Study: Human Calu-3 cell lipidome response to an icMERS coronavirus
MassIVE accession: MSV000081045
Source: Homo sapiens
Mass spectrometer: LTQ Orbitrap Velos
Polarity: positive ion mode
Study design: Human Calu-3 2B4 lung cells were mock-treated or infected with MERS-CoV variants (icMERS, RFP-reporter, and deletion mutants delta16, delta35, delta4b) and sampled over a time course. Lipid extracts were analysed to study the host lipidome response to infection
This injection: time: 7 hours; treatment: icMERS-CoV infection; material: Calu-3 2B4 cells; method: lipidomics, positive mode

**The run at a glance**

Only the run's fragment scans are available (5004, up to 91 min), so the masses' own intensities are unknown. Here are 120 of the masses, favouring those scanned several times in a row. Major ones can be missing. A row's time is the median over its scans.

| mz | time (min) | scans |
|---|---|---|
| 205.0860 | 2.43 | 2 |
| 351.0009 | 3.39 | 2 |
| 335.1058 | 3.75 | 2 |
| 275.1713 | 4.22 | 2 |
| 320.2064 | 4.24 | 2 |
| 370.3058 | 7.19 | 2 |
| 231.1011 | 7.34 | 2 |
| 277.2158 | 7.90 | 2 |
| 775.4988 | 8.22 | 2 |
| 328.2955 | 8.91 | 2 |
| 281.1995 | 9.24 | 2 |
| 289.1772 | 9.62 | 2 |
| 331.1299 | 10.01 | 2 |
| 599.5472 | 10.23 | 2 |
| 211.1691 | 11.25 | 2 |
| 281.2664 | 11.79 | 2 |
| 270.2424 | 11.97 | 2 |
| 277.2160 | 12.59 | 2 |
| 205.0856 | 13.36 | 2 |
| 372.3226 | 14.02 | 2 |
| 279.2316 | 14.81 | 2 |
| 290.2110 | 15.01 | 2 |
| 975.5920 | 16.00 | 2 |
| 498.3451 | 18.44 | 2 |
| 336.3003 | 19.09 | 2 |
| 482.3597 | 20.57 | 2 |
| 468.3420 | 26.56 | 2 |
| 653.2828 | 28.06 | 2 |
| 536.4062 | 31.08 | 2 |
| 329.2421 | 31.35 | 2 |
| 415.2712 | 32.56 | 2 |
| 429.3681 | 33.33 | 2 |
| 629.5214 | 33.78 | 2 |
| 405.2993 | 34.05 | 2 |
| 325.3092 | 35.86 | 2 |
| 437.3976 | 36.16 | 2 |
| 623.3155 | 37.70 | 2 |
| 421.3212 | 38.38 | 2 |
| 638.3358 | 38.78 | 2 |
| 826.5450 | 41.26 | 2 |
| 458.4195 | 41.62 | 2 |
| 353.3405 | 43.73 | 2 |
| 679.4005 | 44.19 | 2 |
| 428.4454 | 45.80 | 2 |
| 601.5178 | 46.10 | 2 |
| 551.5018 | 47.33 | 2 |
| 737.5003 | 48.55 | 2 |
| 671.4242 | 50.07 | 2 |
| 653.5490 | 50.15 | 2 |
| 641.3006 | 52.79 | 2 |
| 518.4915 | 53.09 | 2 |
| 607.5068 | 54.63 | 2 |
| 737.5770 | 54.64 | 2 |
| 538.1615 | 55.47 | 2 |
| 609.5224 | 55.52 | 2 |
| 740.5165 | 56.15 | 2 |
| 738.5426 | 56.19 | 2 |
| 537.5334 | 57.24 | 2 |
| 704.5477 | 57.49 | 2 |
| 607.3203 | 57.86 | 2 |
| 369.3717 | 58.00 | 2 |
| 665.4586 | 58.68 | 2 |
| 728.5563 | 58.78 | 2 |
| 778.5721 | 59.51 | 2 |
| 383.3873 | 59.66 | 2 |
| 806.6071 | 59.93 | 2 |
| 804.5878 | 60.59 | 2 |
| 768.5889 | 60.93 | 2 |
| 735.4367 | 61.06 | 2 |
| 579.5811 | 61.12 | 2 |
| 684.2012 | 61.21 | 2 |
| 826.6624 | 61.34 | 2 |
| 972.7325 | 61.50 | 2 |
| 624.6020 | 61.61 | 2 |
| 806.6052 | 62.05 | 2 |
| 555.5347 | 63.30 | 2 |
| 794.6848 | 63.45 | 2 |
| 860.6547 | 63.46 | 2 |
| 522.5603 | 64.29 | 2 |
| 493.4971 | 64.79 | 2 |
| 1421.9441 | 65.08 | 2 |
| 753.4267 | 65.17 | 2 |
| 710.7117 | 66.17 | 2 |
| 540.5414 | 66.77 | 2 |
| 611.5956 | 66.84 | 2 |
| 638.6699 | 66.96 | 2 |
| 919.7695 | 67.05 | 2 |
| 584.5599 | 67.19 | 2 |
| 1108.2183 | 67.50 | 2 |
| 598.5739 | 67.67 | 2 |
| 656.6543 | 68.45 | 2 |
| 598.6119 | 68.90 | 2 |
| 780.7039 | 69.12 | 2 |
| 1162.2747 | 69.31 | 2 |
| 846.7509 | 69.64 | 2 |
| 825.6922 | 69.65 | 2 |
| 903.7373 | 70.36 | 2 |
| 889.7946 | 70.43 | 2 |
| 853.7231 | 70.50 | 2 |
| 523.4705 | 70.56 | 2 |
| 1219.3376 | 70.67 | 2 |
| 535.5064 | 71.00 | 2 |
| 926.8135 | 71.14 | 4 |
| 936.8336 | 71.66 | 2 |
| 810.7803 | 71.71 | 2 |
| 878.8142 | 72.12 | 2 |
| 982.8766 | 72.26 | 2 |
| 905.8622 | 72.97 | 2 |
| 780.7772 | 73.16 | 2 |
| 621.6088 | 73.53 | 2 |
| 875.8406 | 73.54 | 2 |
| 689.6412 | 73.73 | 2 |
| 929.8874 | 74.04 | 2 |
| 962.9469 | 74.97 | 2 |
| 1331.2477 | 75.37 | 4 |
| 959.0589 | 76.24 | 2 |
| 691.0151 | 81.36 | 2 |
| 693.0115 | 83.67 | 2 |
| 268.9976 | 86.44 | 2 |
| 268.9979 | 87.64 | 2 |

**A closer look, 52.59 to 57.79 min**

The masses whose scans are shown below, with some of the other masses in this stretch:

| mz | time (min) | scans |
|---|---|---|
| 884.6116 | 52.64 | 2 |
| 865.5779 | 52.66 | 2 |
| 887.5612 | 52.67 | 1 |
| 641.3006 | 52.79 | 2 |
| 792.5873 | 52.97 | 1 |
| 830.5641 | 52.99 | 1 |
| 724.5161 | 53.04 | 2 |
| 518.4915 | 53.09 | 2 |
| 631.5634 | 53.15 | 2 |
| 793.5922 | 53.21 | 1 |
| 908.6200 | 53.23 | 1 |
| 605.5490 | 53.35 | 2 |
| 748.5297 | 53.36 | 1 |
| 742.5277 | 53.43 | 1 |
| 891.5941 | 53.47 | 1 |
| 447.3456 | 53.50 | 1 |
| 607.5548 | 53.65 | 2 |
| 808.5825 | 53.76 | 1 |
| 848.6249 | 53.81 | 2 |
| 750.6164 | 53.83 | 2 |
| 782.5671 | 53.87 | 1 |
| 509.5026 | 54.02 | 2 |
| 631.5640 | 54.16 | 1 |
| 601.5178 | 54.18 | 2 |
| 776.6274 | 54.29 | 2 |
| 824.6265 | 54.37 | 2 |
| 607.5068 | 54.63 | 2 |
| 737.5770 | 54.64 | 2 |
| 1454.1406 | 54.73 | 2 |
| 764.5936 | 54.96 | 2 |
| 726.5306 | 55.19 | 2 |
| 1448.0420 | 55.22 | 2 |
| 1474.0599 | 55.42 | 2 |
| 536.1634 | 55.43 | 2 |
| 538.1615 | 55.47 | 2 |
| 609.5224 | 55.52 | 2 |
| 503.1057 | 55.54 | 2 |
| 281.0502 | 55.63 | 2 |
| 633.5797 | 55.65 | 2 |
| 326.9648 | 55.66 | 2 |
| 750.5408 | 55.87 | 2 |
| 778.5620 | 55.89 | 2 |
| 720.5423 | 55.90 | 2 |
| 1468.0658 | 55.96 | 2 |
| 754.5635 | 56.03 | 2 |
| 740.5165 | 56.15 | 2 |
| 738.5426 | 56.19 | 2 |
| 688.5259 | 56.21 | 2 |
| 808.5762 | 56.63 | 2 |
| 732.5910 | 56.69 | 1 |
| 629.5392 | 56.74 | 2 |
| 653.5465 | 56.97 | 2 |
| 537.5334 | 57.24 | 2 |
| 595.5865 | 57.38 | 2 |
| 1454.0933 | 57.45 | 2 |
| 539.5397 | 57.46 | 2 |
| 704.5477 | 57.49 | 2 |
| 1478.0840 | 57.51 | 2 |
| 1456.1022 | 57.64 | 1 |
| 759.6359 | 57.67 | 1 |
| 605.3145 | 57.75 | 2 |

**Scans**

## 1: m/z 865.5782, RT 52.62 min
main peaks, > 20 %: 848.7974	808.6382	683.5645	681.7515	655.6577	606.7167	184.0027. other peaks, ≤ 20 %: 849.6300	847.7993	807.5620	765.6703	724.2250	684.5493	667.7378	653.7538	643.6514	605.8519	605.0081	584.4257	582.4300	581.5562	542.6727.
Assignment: Ion formula probably C45H86O13P+. This ion alone may not settle the call. Much of the strong signal is not assigned to this ion.

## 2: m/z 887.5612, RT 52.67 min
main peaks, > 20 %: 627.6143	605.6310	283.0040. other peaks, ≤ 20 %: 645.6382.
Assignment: Ion formula probably C45H85NaO13P+. A better scan would help confirm this.

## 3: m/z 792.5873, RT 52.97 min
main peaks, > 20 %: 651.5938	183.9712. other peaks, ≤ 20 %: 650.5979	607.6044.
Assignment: Ion formula probably C46H83NO7P+. A better scan would help confirm this. Much of the strong signal is not assigned to this ion.

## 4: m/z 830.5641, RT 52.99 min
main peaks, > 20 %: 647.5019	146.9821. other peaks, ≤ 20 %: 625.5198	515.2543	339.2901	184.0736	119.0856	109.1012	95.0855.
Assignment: Ion C46H82NNaO8P+, likely [M+Na]+ of C46H82NO8P; structure open. (p = 0.75). Class: Glycerophospholipids.
Fragment ions:
95.0855 = C7H11+
146.9821 = C2H5NaO4P+
339.2901 = C21H39O3+
515.2543 = C27H41NaO6P+

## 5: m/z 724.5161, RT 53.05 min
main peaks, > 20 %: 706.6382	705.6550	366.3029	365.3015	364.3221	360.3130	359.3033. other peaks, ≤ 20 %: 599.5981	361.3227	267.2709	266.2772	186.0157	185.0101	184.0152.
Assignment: Ion formula probably C41H73NO7P+. The selected precursor is its M+2 isotope peak.

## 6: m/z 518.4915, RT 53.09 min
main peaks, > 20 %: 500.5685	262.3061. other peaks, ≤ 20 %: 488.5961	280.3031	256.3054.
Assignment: Ion formula C34H64NO2+; adduct and structure open. A better scan would help confirm this. Much of the strong signal is not assigned to this ion.

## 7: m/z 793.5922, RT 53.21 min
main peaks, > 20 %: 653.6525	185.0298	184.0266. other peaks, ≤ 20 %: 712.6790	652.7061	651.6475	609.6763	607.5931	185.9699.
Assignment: Ion formula probably C46H83NO7P+. The selected precursor is its M+1 isotope peak.

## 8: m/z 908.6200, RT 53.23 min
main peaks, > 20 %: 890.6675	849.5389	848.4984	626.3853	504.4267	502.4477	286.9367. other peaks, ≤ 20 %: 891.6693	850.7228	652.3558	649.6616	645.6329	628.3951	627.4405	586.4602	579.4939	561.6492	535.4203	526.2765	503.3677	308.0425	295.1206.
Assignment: Ion formula probably C47H91NO13P+. This ion alone may not settle the call. Much of the strong signal is not assigned to this ion.

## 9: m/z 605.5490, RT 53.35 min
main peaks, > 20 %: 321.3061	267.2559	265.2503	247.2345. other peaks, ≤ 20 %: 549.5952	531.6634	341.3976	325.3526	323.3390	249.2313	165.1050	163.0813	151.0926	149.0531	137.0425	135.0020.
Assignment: Ion formula probably C39H73O4+.

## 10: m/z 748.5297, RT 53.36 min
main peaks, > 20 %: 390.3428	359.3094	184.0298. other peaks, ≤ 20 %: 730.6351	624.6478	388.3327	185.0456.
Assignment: Ion formula probably C43H75NO7P+. A better scan would help confirm this. (p = 0.66)

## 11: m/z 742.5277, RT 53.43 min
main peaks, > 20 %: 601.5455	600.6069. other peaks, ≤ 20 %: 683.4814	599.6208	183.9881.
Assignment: Ion formula C41H75NO8P+; adduct and structure open. (p = 0.91) Class: Glycerophospholipids. The selected precursor is its M+2 isotope peak.

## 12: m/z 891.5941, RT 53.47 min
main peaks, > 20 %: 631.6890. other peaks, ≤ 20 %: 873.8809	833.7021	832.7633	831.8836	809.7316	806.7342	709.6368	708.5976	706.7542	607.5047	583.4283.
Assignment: Ion formula probably C47H88O13P+. A better scan would help confirm this. Much of the strong signal is not assigned to this ion.

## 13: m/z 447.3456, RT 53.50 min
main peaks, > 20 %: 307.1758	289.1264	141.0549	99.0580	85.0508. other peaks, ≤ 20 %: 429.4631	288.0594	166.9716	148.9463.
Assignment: Ion formula probably C28H47O4+. A better scan would help confirm this. Much of the strong signal is not assigned to this ion.

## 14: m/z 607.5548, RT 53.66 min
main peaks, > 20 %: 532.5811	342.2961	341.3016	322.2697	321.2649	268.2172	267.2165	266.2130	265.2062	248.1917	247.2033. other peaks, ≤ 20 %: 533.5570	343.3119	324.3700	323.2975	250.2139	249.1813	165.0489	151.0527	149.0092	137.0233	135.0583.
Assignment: Mass differences fit C2H2O3 to 533.5570. No confident formula. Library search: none.

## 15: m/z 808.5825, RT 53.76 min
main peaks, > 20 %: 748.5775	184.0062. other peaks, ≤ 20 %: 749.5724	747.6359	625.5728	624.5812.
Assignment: Ion formula probably C46H83NO8P+. A better scan would help confirm this.

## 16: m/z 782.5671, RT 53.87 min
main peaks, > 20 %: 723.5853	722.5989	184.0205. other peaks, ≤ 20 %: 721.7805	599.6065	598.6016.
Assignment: Ion formula probably C44H81NO8P+. A better scan would help confirm this.

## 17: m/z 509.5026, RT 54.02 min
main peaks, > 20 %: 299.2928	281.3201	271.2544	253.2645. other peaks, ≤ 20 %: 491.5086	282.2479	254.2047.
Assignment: Ion C32H65N2O2+, likely [M+H]+ of C32H64N2O2; structure open. (p = 0.89). Class: Fatty Acyls. A better scan would help confirm this.
Possible structures for C32H64N2O2 [M+H]+ (probability):
N-[2-(tetradecanoylamino)ethyl]hexadecanamide, CCCCCCCCCCCCCCCC(=O)NCCNC(=O)CCCCCCCCCCCCC 45%
none of these 55%
Fragment ions:
253.2645 = C16H33N2+
281.3201 = C20H41+

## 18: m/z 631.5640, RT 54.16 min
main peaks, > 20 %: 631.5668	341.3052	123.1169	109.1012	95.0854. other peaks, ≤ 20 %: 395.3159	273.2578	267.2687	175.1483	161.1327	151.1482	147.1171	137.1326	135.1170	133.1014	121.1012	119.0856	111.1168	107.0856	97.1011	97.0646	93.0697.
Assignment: Ion C41H75O4+, likely [M+H-H2O]+ of C41H76O5; structure open. (p = 0.91). Class: Glycerolipids.
Fragment ions:
93.0697 = C7H9+
95.0854 = C7H11+
97.0646 = C6H9O+
97.1011 = C7H13+
107.0856 = C8H11+
109.1012 = C8H13+
111.1168 = C8H15+
119.0856 = C9H11+
121.1012 = C9H13+
123.1169 = C9H15+
133.1014 = C10H13+
135.1170 = C10H15+
137.1326 = C10H17+
147.1171 = C11H15+
151.1482 = C11H19+
161.1327 = C12H17+
175.1483 = C13H19+
267.2687 = C18H35O+
273.2578 = C20H33+
341.3052 = C21H41O3+
395.3159 = C24H43O4+
631.5668 = C41H75O4+ precursor

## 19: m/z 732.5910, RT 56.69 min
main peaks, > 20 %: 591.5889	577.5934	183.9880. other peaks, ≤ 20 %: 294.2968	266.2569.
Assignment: Ranked ion formulas (unconfirmed): C41H83NO7P+, score 0.15. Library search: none.

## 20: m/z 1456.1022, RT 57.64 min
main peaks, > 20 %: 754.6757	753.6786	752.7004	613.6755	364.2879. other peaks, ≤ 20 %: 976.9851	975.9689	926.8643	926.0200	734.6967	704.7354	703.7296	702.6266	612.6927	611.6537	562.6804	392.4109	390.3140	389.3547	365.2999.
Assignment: Ion formula probably C82H157N2O14P2+. This ion alone may not settle the call. Much of the strong signal is not assigned to this ion.

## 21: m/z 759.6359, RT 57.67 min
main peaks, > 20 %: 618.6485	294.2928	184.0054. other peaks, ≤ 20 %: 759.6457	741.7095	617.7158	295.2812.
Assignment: Ion formula probably C43H88N2O6P+. A better scan would help confirm this.

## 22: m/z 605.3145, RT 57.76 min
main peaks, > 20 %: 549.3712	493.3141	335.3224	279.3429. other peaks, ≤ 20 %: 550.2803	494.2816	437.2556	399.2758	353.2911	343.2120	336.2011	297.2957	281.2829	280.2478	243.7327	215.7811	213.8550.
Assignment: Ion formula C33H51O6P2+; adduct and structure open. A better scan would help confirm this. Much of the strong signal is not assigned to this ion.

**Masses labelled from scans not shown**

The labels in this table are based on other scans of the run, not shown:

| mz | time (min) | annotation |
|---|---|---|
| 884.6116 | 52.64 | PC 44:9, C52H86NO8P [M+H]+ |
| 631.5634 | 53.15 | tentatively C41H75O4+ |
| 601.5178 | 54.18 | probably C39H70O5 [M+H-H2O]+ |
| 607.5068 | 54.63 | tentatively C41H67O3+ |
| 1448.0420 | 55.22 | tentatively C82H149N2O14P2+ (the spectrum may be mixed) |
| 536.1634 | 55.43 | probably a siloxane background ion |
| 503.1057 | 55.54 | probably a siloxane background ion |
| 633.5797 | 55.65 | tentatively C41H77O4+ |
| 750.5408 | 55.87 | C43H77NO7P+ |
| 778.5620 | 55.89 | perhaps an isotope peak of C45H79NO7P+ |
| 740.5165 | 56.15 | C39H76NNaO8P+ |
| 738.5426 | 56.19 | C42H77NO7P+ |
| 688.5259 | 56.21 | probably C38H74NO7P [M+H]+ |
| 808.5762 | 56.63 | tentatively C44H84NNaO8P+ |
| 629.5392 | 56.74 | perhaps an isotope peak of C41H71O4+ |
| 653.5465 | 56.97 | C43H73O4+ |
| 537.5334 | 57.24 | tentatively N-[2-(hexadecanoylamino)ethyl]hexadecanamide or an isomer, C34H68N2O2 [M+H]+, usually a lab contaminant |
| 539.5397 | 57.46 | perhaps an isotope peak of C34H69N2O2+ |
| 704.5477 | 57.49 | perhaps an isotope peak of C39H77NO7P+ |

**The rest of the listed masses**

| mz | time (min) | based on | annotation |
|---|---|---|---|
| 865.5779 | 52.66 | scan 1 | tentatively C45H86O13P+ (the spectrum may be mixed) |
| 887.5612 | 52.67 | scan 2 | tentatively C45H85NaO13P+ |
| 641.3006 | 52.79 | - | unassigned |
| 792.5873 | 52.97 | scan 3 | tentatively C46H83NO7P+ (the spectrum may be mixed) |
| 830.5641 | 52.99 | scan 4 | probably C46H82NO8P [M+Na]+ |
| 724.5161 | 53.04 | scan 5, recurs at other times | perhaps an isotope peak of C41H73NO7P+ (perhaps background, or a peak's tail) |
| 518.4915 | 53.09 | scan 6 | probably C34H64NO2+ (the spectrum may be mixed) |
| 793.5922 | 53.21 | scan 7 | perhaps an isotope peak of C46H83NO7P+ |
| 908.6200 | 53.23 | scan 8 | tentatively C47H91NO13P+ (the spectrum may be mixed) |
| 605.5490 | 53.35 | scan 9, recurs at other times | tentatively C39H73O4+ (perhaps background, or a peak's tail) |
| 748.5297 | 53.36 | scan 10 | tentatively C43H75NO7P+ |
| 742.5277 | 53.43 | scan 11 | perhaps an isotope peak of C41H75NO8P+ |
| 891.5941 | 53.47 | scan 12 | tentatively C47H88O13P+ (the spectrum may be mixed) |
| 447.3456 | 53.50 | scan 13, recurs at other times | tentatively C28H47O4+ (the spectrum may be mixed) (perhaps background, or a peak's tail) |
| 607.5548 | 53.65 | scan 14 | unassigned |
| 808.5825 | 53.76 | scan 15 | tentatively C46H83NO8P+ |
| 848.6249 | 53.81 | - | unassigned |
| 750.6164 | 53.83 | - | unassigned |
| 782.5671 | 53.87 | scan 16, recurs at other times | tentatively C44H81NO8P+ (perhaps background, or a peak's tail) |
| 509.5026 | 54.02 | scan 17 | probably C32H64N2O2 [M+H]+ |
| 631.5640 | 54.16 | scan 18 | probably C41H76O5 [M+H-H2O]+ |
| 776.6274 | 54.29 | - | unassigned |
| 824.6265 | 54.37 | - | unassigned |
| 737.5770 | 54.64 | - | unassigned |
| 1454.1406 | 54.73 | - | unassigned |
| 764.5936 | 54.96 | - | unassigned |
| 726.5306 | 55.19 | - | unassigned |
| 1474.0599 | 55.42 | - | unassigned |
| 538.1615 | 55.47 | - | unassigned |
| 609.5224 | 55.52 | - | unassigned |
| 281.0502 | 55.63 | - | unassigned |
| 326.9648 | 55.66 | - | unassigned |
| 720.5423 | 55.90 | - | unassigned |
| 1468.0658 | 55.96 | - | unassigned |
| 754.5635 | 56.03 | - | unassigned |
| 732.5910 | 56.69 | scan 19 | unassigned |
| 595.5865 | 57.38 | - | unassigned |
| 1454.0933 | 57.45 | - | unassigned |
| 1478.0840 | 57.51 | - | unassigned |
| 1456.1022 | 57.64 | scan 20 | tentatively C82H157N2O14P2+ (the spectrum may be mixed) |
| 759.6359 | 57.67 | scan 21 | tentatively C43H88N2O6P+ |
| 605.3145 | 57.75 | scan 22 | probably C33H51O6P2+ (the spectrum may be mixed) |